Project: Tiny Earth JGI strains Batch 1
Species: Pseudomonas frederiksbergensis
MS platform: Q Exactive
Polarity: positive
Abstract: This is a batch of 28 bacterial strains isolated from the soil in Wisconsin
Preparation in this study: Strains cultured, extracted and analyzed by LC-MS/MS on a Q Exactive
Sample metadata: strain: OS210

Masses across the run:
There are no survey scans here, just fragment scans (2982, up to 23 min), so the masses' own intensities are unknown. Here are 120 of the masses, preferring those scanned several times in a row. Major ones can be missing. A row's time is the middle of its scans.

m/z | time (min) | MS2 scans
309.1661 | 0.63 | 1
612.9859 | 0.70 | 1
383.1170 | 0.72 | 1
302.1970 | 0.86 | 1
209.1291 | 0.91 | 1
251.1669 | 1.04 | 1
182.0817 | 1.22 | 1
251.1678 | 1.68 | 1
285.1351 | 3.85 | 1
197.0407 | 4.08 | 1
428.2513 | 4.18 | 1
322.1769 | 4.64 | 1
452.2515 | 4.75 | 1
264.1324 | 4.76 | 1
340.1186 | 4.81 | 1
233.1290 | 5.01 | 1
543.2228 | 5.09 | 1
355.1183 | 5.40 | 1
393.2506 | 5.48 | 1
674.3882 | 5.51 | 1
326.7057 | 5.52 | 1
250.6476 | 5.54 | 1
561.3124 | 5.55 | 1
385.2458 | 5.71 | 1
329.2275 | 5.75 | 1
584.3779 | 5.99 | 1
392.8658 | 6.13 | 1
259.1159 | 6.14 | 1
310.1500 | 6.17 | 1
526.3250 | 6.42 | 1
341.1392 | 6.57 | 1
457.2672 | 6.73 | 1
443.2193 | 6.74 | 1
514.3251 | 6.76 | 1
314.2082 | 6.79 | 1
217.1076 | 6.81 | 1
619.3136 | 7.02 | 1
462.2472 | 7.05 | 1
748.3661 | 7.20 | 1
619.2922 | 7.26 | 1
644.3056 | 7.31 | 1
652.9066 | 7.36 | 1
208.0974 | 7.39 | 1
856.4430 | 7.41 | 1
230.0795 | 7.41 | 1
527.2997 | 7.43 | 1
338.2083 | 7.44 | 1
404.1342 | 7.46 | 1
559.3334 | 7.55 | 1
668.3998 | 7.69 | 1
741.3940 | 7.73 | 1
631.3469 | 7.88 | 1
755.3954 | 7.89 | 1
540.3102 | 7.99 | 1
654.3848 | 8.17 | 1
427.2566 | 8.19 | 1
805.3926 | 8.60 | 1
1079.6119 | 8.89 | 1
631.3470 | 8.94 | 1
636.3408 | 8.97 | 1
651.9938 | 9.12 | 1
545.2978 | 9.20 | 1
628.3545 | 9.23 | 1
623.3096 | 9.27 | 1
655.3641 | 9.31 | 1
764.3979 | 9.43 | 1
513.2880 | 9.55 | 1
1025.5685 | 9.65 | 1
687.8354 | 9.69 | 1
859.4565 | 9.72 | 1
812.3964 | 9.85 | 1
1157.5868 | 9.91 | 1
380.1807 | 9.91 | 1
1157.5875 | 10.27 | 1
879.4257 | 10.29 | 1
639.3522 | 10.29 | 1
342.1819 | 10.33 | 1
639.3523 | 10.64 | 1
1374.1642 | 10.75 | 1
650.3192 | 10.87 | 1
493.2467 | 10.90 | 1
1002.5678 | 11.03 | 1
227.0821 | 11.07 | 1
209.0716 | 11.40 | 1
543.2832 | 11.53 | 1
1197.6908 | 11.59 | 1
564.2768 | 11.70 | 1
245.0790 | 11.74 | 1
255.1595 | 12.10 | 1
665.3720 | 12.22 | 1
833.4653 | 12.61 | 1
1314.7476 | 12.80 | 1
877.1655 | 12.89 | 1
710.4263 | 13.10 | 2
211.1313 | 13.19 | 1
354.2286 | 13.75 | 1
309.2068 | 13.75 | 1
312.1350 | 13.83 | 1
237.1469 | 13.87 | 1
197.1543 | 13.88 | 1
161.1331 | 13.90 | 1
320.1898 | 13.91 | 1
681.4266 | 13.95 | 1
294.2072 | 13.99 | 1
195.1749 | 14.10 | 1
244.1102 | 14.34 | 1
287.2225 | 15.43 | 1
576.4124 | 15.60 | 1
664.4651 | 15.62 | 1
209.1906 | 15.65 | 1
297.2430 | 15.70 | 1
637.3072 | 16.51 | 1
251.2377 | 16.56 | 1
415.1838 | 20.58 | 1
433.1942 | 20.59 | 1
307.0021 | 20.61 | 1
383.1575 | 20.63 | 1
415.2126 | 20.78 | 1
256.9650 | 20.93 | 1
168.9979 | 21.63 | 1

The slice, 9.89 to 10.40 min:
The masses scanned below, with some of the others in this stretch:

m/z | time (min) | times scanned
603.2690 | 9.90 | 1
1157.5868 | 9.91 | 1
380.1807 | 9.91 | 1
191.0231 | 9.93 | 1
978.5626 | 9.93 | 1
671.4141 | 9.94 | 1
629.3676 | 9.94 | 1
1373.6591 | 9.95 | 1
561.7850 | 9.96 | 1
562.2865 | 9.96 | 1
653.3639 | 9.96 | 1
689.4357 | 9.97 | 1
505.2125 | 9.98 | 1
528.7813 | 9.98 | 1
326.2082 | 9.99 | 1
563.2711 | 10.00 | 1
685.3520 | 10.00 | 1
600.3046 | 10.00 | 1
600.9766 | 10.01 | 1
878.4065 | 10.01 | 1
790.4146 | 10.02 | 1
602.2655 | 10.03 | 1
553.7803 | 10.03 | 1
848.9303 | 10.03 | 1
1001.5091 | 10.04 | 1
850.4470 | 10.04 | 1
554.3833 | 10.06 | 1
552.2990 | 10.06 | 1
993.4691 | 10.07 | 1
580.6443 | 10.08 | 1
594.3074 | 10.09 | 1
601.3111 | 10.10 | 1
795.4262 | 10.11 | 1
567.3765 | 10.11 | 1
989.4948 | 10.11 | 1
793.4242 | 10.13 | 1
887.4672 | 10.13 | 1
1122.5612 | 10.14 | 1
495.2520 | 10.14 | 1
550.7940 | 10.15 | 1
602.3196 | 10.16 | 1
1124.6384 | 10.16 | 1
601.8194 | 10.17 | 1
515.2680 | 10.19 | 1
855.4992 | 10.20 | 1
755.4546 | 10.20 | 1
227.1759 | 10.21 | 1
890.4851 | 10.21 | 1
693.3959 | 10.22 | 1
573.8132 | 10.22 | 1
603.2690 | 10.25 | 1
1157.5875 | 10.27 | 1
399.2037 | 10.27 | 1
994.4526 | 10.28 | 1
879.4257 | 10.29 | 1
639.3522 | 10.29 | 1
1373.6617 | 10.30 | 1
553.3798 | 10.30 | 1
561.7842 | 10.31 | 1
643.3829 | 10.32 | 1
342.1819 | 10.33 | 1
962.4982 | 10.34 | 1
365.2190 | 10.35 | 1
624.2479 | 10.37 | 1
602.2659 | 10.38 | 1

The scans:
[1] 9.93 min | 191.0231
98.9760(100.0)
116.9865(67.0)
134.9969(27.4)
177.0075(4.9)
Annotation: Reads as calcium adduct ion (CaC5H11O5+).

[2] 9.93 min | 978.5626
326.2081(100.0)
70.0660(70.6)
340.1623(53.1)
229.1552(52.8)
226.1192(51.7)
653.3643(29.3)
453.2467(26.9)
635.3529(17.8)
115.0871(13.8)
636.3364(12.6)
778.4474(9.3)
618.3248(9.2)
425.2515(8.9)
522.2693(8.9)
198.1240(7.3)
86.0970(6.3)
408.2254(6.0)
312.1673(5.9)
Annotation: C45H76N11O13+; most likely C45H75N11O13 as [M+H]+. No structure assigned.
Peaks:
778.4474 C36H60N9O10+
618.3248 C28H48N3O12+
326.2081 C16H28N3O4+
229.1552 C11H21N2O3+
226.1192 C10H16N3O3+
198.1240 C9H16N3O2+
115.0871 C5H11N2O+
86.0970 C5H12N+
70.0660 C4H8N+

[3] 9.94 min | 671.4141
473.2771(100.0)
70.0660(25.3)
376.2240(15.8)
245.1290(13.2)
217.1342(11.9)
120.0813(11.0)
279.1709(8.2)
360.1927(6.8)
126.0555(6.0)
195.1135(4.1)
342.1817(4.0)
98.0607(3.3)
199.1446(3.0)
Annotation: Tentatively CC(C)CC(NC(=O)C(Cc1ccccc1)NC(=O)C1CCCN1C(=O)C1CCCN1C(=O)C(NC(=O)C(N)C(C)C)C(C)C)C(=O)O or a related isomer (C35H54N6O7, [M+H]+). Class: Polypeptides.
Peaks:
473.2771 C25H37N4O5+
376.2240 C20H30N3O4+
360.1927 C19H26N3O4+
342.1817 C19H24N3O3+
279.1709 C15H23N2O3+
245.1290 C14H17N2O2+
217.1342 C13H17N2O+
195.1135 C10H15N2O2+
126.0555 C6H8NO2+
120.0813 C8H10N+
70.0660 C4H8N+

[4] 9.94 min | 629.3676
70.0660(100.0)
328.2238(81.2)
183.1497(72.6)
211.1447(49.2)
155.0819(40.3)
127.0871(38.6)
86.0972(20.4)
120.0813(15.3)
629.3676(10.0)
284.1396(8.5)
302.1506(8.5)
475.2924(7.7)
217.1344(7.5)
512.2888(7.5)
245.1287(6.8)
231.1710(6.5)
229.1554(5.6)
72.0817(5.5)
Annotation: C32H49N6O7+; most likely C32H48N6O7 as [M+H]+. No structure assigned.
Chance of each structure for C32H48N6O7 [M+H]+:
CCC(C)C(NC(=O)C1CCCN1C(=O)C(Cc1ccccc1)NC(=O)C1CCCN1C(=O)CN)C(=O)NC(C(=O)O)C(C)C 0.44
CC(C)CC(NC(=O)C1CCCN1C(=O)C(Cc1ccccc1)NC(=O)C1CCCN1C(=O)CN)C(=O)NC(C(=O)O)C(C)C (in silico) 0.07
none of these 0.49
Peaks:
629.3676 C32H49N6O7+ precursor
512.2888 C27H38N5O5+
475.2924 C25H39N4O5+
328.2238 C16H30N3O4+
302.1506 C16H20N3O3+
284.1396 C16H18N3O2+
245.1287 C14H17N2O2+
231.1710 C11H23N2O3+
229.1554 C11H21N2O3+
217.1344 C13H17N2O+
211.1447 C11H19N2O2+
183.1497 C10H19N2O+
155.0819 C7H11N2O2+
127.0871 C6H11N2O+
120.0813 C8H10N+
86.0972 C5H12N+
72.0817 C4H10N+
70.0660 C4H8N+

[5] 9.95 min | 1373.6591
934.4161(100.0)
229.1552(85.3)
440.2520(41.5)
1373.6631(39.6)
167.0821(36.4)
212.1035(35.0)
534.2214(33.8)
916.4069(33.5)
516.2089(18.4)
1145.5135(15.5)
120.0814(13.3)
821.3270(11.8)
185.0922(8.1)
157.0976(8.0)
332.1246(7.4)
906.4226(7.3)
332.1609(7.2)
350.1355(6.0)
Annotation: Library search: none. No formula scored well. By mass alone: 167.0821 C8H11N2O2+, 157.0976 C7H13N2O2+, 120.0814 C8H10N+.

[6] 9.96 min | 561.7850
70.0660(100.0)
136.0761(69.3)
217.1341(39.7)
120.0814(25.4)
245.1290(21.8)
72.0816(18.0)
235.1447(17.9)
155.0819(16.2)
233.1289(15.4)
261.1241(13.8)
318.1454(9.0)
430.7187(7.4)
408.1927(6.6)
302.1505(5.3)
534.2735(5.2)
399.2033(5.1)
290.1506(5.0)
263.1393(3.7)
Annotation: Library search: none. No formula scored well. By mass alone: 155.0819 C7H11N2O2+, 136.0761 C8H10NO+, 120.0814 C8H10N+. Possible markers: 136.0761 (tyrosine immonium), 120.0814 (phenylalanine immonium).

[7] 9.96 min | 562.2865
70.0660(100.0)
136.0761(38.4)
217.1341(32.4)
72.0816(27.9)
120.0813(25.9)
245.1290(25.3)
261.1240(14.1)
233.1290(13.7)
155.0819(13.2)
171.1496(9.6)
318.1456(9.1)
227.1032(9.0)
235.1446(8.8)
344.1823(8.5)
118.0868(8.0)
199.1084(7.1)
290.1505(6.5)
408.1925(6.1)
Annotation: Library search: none. No formula scored well. By mass alone: 171.1496 C9H19N2O+, 155.0819 C7H11N2O2+, 136.0761 C8H10NO+, 120.0813 C8H10N+, 118.0868 C5H12NO2+. Possible markers: 136.0761 (tyrosine immonium), 120.0813 (phenylalanine immonium).

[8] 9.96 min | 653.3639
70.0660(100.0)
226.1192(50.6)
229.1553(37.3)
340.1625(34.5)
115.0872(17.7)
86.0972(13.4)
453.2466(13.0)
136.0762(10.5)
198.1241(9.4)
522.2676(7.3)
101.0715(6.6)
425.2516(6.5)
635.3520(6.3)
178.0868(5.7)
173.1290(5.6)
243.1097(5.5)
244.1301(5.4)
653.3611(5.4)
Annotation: C29H49N8O9+; most likely C29H48N8O9 as [M+H]+. No structure assigned.
Peaks:
653.3611 C29H49N8O9+ precursor
635.3520 C29H47N8O8+ loss of H2O
522.2676 C23H36N7O7+
453.2466 C20H33N6O6+
340.1625 C14H22N5O5+
244.1301 C10H18N3O4+
243.1097 C9H15N4O4+
229.1553 C11H21N2O3+
226.1192 C10H16N3O3+
198.1241 C9H16N3O2+
178.0868 C10H12NO2+
173.1290 C8H17N2O2+
136.0762 C8H10NO+
115.0872 C5H11N2O+
101.0715 C4H9N2O+
86.0972 C5H12N+
70.0660 C4H8N+

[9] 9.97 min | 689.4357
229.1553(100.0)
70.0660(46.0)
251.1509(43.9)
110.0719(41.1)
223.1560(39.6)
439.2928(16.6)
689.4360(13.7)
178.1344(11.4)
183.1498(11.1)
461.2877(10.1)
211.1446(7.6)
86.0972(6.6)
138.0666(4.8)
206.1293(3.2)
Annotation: Tentatively CC(C)CC(NC(=O)C1CCCN1C(=O)C(CC(C)C)NC(=O)C1CCCN1C(=O)C(CC(C)C)NC(=O)C(N)Cc1cnc[nH]1)C(=O)O or a related isomer (C34H56N8O7, [M+H]+).
Chance of each structure for C34H56N8O7 [M+H]+:
CC(C)CC(NC(=O)C1CCCN1C(=O)C(CC(C)C)NC(=O)C1CCCN1C(=O)C(CC(C)C)NC(=O)C(N)Cc1cnc[nH]1)C(=O)O 0.31
CC(C)CC(N)C(=O)NC(Cc1cnc[nH]1)C(=O)NC(CC(C)C)C(=O)N1CCCC1C(=O)NC(CC(C)C)C(=O)N1CCCC1C(=O)O 0.04
none of these 0.65
Peaks:
689.4360 C34H57N8O7+ precursor
461.2877 C23H37N6O4+
439.2928 C22H39N4O5+
251.1509 C12H19N4O2+
229.1553 C11H21N2O3+
223.1560 C11H19N4O+
211.1446 C11H19N2O2+
183.1498 C10H19N2O+
178.1344 C10H16N3+
138.0666 C6H8N3O+
110.0719 C5H8N3+
86.0972 C5H12N+
70.0660 C4H8N+

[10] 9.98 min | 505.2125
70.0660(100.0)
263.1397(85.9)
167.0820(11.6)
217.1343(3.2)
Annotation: Tentative composition C24H33N4O6S+.
Peaks:
263.1397 C14H19N2O3+
167.0820 C8H11N2O2+
70.0660 C4H8N+

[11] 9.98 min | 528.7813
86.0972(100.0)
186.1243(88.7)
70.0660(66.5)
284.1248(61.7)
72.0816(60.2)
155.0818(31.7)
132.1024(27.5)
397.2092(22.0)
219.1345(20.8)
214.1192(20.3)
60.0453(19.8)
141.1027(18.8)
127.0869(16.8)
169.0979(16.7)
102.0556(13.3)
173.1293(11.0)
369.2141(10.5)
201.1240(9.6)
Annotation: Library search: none. No formula scored well. By mass alone: 173.1293 C8H17N2O2+, 169.0979 C8H13N2O2+, 155.0818 C7H11N2O2+, 141.1027 C7H13N2O+, 132.1024 C6H14NO2+, 127.0869 C6H11N2O+, 102.0556 C4H8NO2+, 86.0972 C5H12N+. Possible markers: 86.0972 (leucine or isoleucine immonium).

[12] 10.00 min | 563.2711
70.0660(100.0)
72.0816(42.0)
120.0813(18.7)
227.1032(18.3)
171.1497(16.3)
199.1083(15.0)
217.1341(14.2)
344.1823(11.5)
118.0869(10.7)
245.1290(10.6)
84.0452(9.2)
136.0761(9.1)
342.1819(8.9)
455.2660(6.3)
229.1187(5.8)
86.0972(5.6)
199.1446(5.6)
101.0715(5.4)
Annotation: C30H36N5O6+; most likely C30H35N5O6 as [M+H]+. No structure assigned. The selected precursor is its M+1 isotope peak.

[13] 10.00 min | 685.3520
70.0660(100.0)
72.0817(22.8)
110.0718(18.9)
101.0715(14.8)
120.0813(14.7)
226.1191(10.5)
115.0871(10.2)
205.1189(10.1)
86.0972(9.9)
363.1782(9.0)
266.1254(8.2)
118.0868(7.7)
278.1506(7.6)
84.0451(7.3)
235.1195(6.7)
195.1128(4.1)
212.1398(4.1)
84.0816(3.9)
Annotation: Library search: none. No formula scored well. By mass alone: 120.0813 C8H10N+, 118.0868 C5H12NO2+, 115.0871 C5H11N2O+, 110.0718 C5H8N3+, 101.0715 C4H9N2O+, 86.0972 C5H12N+, 84.0451 C4H6NO+. Possible markers: 110.0718 (histidine immonium).

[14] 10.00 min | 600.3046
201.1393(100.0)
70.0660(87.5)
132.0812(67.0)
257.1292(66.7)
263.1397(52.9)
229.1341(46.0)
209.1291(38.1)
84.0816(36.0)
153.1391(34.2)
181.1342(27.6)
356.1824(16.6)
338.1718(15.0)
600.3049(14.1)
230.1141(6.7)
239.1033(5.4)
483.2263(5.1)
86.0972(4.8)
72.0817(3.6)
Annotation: C30H42N5O8+; most likely C30H41N5O8 as [M+H]+. No structure assigned.
Peaks:
600.3049 C30H42N5O8+ precursor
483.2263 C25H31N4O6+
356.1824 C16H26N3O6+
338.1718 C16H24N3O5+
263.1397 C14H19N2O3+
257.1292 C15H17N2O2+
239.1033 C11H15N2O4+
230.1141 C9H16N3O4+
229.1341 C14H17N2O+
209.1291 C11H17N2O2+
201.1393 C13H17N2+
181.1342 C10H17N2O+
153.1391 C9H17N2+
132.0812 C9H10N+
86.0972 C5H12N+
84.0816 C5H10N+
70.0660 C4H8N+

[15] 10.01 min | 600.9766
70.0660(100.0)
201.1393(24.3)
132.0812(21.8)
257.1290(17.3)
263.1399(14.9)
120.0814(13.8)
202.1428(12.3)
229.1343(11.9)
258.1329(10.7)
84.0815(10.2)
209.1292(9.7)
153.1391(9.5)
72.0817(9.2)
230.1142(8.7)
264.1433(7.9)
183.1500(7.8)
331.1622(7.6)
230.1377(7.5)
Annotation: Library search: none. No formula scored well. By mass alone: 153.1391 C9H17N2+, 132.0812 C9H10N+, 120.0814 C8H10N+, 84.0815 C5H10N+.

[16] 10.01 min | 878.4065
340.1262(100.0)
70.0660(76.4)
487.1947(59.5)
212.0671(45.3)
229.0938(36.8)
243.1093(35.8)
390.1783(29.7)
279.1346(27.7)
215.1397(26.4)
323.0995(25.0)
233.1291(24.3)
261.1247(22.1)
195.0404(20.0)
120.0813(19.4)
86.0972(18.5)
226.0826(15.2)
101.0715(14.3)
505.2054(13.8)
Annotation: Tentative composition C42H61KN7O11+. Another ion of the same compound would help confirm this.
Peaks:
340.1262 C13H18N5O6+
323.0995 C13H15N4O6+
261.1247 C14H17N2O3+
233.1291 C13H17N2O2+
229.0938 C8H13N4O4+
120.0813 C8H10N+
101.0715 C4H9N2O+
86.0972 C5H12N+
70.0660 C4H8N+

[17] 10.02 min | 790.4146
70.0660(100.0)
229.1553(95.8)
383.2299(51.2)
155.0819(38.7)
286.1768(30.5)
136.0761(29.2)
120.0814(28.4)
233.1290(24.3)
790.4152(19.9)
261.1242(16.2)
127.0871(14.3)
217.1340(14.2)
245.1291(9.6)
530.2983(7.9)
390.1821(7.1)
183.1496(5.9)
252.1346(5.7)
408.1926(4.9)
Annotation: [M+H]+ of C41H55N7O9; probably CCC(C)C(NC(=O)C1CCCN1C(=O)CNC(=O)C1CCCN1C(=O)C(Cc1ccccc1)NC(=O)C1CCCN1C(=O)C(N)Cc1ccc(O)cc1)C(=O)O or a near isomer.
Peaks:
790.4152 C41H56N7O9+ precursor
530.2983 C27H40N5O6+
408.1926 C23H26N3O4+
390.1821 C23H24N3O3+
286.1768 C13H24N3O4+
261.1242 C14H17N2O3+
252.1346 C12H18N3O3+
245.1291 C14H17N2O2+
233.1290 C13H17N2O2+
229.1553 C11H21N2O3+
217.1340 C13H17N2O+
183.1496 C10H19N2O+
155.0819 C7H11N2O2+
136.0761 C8H10NO+
127.0871 C6H11N2O+
120.0814 C8H10N+
70.0660 C4H8N+

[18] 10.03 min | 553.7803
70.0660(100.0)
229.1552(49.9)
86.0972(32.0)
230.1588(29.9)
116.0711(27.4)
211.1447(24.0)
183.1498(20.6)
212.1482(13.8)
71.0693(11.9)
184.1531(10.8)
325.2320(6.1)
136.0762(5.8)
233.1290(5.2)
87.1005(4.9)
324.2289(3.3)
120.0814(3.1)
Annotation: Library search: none. No formula scored well. By mass alone: 136.0762 C8H10NO+, 116.0711 C5H10NO2+, 86.0972 C5H12N+. Possible markers: 86.0972 (leucine or isoleucine immonium).

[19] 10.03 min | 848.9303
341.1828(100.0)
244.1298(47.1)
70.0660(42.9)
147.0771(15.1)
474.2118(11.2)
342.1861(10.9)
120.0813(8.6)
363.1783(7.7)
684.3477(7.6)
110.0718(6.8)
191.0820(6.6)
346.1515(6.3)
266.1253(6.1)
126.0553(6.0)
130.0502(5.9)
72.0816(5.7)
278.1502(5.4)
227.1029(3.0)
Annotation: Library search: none. No formula scored well. By mass alone: 147.0771 C5H11N2O3+, 130.0502 C5H8NO3+, 126.0553 C6H8NO2+, 120.0813 C8H10N+, 110.0718 C5H8N3+.

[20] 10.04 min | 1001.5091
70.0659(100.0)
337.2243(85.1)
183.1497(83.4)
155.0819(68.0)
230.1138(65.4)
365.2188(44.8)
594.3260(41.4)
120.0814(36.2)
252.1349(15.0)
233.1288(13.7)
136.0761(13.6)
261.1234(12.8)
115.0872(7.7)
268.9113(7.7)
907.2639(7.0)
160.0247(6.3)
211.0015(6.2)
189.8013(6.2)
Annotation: Tentatively CCC(C)C(NC(=O)C1CCCN1C(=O)CNC(=O)C1CCCN1C(=O)C(Cc1ccccc1)NC(=O)C1CCCN1C(=O)C(N)Cc1ccc(O)cc1)C(=O)N1CCCC1C(=O)NC(CC(N)=O)C(=O)O or a related isomer (C50H68N10O12, [M+H]+).
Peaks:
261.1234 C14H17N2O3+
252.1349 C12H18N3O3+
233.1288 C13H17N2O2+
230.1138 C9H16N3O4+
183.1497 C10H19N2O+
160.0247 C5H6NO5+
155.0819 C7H11N2O2+
136.0761 C8H10NO+
120.0814 C8H10N+
115.0872 C5H11N2O+
70.0659 C4H8N+

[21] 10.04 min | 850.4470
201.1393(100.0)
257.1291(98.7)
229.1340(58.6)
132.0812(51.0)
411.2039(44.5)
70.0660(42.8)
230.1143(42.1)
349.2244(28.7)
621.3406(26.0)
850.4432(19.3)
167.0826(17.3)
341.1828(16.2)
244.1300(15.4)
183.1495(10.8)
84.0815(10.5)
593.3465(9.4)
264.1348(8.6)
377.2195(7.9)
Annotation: Tentative composition C42H60N9O10+.
Peaks:
850.4432 C42H60N9O10+ precursor
377.2195 C19H29N4O4+
264.1348 C13H18N3O3+
257.1291 C15H17N2O2+
244.1300 C10H18N3O4+
230.1143 C9H16N3O4+
229.1340 C14H17N2O+
201.1393 C13H17N2+
183.1495 C10H19N2O+
167.0826 C8H11N2O2+
132.0812 C9H10N+
84.0815 C5H10N+
70.0660 C4H8N+

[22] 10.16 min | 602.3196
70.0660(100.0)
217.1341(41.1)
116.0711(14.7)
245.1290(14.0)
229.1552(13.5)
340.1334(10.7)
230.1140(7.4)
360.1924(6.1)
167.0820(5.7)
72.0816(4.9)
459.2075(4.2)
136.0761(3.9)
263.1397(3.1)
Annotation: C30H44N5O8+; most likely C30H43N5O8 as [M+H]+. No structure assigned.
Peaks:
360.1924 C19H26N3O4+
245.1290 C14H17N2O2+
230.1140 C9H16N3O4+
229.1552 C11H21N2O3+
217.1341 C13H17N2O+
167.0820 C8H11N2O2+
116.0711 C5H10NO2+
72.0816 C4H10N+
70.0660 C4H8N+

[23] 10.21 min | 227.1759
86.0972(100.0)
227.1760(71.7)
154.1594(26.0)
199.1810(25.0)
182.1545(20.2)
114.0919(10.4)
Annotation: Tentatively Cyclo(L-leucyl-leucyl), CC(C)CC1NC(=O)C(CC(C)C)NC1=O or a related isomer (C12H22N2O2, [M+H]+).
Peaks:
227.1760 C12H23N2O2+ precursor
199.1810 C11H23N2O+ loss of CO
182.1545 C11H20NO+ loss of CH3NO
154.1594 C10H20N+ loss of C2H3NO2
114.0919 C6H12NO+
86.0972 C5H12N+

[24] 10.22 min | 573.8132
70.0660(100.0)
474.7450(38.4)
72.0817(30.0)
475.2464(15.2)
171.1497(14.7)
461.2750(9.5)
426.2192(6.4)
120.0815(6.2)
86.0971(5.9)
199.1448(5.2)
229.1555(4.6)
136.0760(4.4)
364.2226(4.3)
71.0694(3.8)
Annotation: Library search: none. No formula scored well. By mass alone: 171.1497 C9H19N2O+, 120.0815 C8H10N+, 86.0971 C5H12N+.

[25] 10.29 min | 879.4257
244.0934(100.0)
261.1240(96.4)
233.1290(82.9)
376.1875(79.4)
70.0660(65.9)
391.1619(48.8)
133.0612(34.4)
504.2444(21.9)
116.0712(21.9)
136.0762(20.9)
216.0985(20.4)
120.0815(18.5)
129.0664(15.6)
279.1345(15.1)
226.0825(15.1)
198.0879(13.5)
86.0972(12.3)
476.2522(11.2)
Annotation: C43H59N8O12+; most likely C43H58N8O12 as [M+H]+. No structure assigned.
Peaks:
476.2522 C23H34N5O6+
376.1875 C19H26N3O5+
279.1345 C14H19N2O4+
261.1240 C14H17N2O3+
244.0934 C9H14N3O5+
233.1290 C13H17N2O2+
226.0825 C9H12N3O4+
216.0985 C8H14N3O4+
198.0879 C8H12N3O3+
136.0762 C8H10NO+
133.0612 C4H9N2O3+
129.0664 C5H9N2O2+
120.0815 C8H10N+
116.0712 C5H10NO2+
86.0972 C5H12N+
70.0660 C4H8N+

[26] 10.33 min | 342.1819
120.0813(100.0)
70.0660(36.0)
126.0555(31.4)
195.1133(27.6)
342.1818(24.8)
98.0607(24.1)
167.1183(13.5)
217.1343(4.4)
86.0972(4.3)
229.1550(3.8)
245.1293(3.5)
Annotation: The ion is C19H24N3O3+.
Peaks:
342.1818 C19H24N3O3+ precursor
217.1343 C13H17N2O+
195.1133 C10H15N2O2+
167.1183 C9H15N2O+
126.0555 C6H8NO2+
120.0813 C8H10N+
98.0607 C5H8NO+
86.0972 C5H12N+
70.0660 C4H8N+

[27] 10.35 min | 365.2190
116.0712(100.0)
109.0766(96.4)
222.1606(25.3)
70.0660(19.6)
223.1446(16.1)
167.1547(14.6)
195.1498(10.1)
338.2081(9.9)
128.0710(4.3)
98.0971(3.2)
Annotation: C18H29N4O4+; most likely C18H28N4O4 as [M+H]+. No structure assigned.
Peaks:
338.2081 C17H28N3O4+ loss of HCN
223.1446 C12H19N2O2+
222.1606 C12H20N3O+
195.1498 C11H19N2O+
167.1547 C10H19N2+
128.0710 C6H10NO2+
116.0712 C5H10NO2+
109.0766 C6H9N2+
70.0660 C4H8N+

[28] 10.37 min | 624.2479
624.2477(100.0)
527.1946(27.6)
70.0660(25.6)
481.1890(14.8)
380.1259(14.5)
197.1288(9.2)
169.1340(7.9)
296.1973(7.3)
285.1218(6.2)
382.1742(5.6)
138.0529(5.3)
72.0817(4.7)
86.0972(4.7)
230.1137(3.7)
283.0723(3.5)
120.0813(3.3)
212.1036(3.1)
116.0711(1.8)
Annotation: C29H39N5NaO7S+; most likely C29H39N5O7S as [M+Na]+. No structure assigned.
Chance of each structure for C29H39N5O7S [M+Na]+:
CSCCC(NC(=O)C1CCC(=O)N1)C(=O)N1CCCC1C(=O)NC(Cc1ccccc1)C(=O)N1CCCC1C(=O)O (in silico) 0.16
none of these 0.84
Peaks:
624.2477 C29H39N5NaO7S+ precursor
527.1946 C24H32N4NaO6S+ loss of C5H7NO
481.1890 C23H30N4NaO4S+
296.1973 C15H26N3O3+
285.1218 C14H18N2NaO3+
230.1137 C9H16N3O4+
212.1036 C9H14N3O3+
197.1288 C10H17N2O2+
169.1340 C9H17N2O+
138.0529 C5H9NNaO2+
120.0813 C8H10N+
116.0711 C5H10NO2+
86.0972 C5H12N+
72.0817 C4H10N+
70.0660 C4H8N+

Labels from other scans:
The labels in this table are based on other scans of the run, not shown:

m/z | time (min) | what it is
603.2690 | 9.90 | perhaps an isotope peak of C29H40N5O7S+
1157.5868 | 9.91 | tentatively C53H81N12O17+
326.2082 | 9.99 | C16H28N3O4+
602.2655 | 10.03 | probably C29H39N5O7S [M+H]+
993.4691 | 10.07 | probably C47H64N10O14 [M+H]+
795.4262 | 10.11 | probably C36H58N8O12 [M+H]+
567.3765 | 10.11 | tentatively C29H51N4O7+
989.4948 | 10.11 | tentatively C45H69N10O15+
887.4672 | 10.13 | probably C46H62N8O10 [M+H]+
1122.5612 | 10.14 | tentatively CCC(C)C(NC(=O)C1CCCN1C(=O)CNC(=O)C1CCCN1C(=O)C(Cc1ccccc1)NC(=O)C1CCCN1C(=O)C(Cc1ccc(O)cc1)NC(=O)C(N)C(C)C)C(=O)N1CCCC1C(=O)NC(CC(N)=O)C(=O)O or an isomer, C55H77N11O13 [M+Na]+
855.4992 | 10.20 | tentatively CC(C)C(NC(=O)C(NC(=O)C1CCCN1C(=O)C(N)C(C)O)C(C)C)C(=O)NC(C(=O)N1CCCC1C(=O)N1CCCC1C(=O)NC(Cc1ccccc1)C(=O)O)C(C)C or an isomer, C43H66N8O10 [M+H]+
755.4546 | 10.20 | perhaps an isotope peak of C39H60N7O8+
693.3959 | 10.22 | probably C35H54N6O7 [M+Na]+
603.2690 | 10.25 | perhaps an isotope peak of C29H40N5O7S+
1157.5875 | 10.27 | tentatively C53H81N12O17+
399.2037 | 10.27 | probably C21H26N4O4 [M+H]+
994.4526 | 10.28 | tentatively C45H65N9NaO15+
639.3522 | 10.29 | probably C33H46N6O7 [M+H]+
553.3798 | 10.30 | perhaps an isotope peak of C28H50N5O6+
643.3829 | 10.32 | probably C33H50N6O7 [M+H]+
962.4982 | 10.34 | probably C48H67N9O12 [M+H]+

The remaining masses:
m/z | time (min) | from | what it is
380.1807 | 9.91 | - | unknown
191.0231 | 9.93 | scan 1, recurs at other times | probably a calcium adduct ion (perhaps background, or a peak's tail)
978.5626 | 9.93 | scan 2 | probably C45H75N11O13 [M+H]+
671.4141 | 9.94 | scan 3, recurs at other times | tentatively CC(C)CC(NC(=O)C(Cc1ccccc1)NC(=O)C1CCCN1C(=O)C1CCCN1C(=O)C(NC(=O)C(N)C(C)C)C(C)C)C(=O)O or an isomer, C35H54N6O7 [M+H]+ (perhaps background, or a peak's tail)
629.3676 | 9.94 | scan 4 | probably C32H48N6O7 [M+H]+
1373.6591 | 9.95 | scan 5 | unknown
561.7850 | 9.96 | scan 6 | unknown
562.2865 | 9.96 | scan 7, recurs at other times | unknown (perhaps background, or a peak's tail)
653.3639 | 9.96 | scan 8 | probably C29H48N8O9 [M+H]+
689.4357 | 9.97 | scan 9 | tentatively CC(C)CC(NC(=O)C1CCCN1C(=O)C(CC(C)C)NC(=O)C1CCCN1C(=O)C(CC(C)C)NC(=O)C(N)Cc1cnc[nH]1)C(=O)O or an isomer, C34H56N8O7 [M+H]+
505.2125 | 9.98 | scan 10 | tentatively C24H33N4O6S+
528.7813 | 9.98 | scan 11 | unknown
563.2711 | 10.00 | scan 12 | perhaps an isotope peak of C30H36N5O6+
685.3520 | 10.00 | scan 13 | unknown
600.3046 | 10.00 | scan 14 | probably C30H41N5O8 [M+H]+
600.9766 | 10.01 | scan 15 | unknown
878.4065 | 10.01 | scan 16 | tentatively C42H61KN7O11+
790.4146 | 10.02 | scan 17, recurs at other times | likely CCC(C)C(NC(=O)C1CCCN1C(=O)CNC(=O)C1CCCN1C(=O)C(Cc1ccccc1)NC(=O)C1CCCN1C(=O)C(N)Cc1ccc(O)cc1)C(=O)O or an isomer, C41H55N7O9 [M+H]+ (perhaps background, or a peak's tail)
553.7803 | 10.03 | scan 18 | unknown
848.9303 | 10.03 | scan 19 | unknown
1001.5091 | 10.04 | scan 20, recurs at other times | tentatively CCC(C)C(NC(=O)C1CCCN1C(=O)CNC(=O)C1CCCN1C(=O)C(Cc1ccccc1)NC(=O)C1CCCN1C(=O)C(N)Cc1ccc(O)cc1)C(=O)N1CCCC1C(=O)NC(CC(N)=O)C(=O)O or an isomer, C50H68N10O12 [M+H]+ (perhaps background, or a peak's tail)
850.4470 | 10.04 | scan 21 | tentatively C42H60N9O10+
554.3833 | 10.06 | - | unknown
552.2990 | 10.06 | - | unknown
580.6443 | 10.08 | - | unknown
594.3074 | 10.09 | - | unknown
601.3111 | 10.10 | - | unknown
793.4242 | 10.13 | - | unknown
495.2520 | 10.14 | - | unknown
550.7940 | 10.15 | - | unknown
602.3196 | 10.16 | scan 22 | probably C30H43N5O8 [M+H]+
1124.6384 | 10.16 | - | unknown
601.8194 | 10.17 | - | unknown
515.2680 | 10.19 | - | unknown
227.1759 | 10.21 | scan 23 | tentatively Cyclo(L-leucyl-leucyl) or an isomer, C12H22N2O2 [M+H]+
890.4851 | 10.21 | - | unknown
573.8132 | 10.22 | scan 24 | unknown
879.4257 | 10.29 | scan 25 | probably C43H58N8O12 [M+H]+
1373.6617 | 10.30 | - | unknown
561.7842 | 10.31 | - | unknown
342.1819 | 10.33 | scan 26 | C19H24N3O3+
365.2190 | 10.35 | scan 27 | probably C18H28N4O4 [M+H]+
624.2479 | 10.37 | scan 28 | probably C29H39N5O7S [M+Na]+
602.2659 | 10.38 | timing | probably [M+H]+ of the molecule that gives 624.2479 (C29H39N5O7S)

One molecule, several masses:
- At 10.37 min, 2 masses probably come from one molecule, C29H39N5O7S: 624.2479 [M+Na]+ and 602.2659 [M+H]+.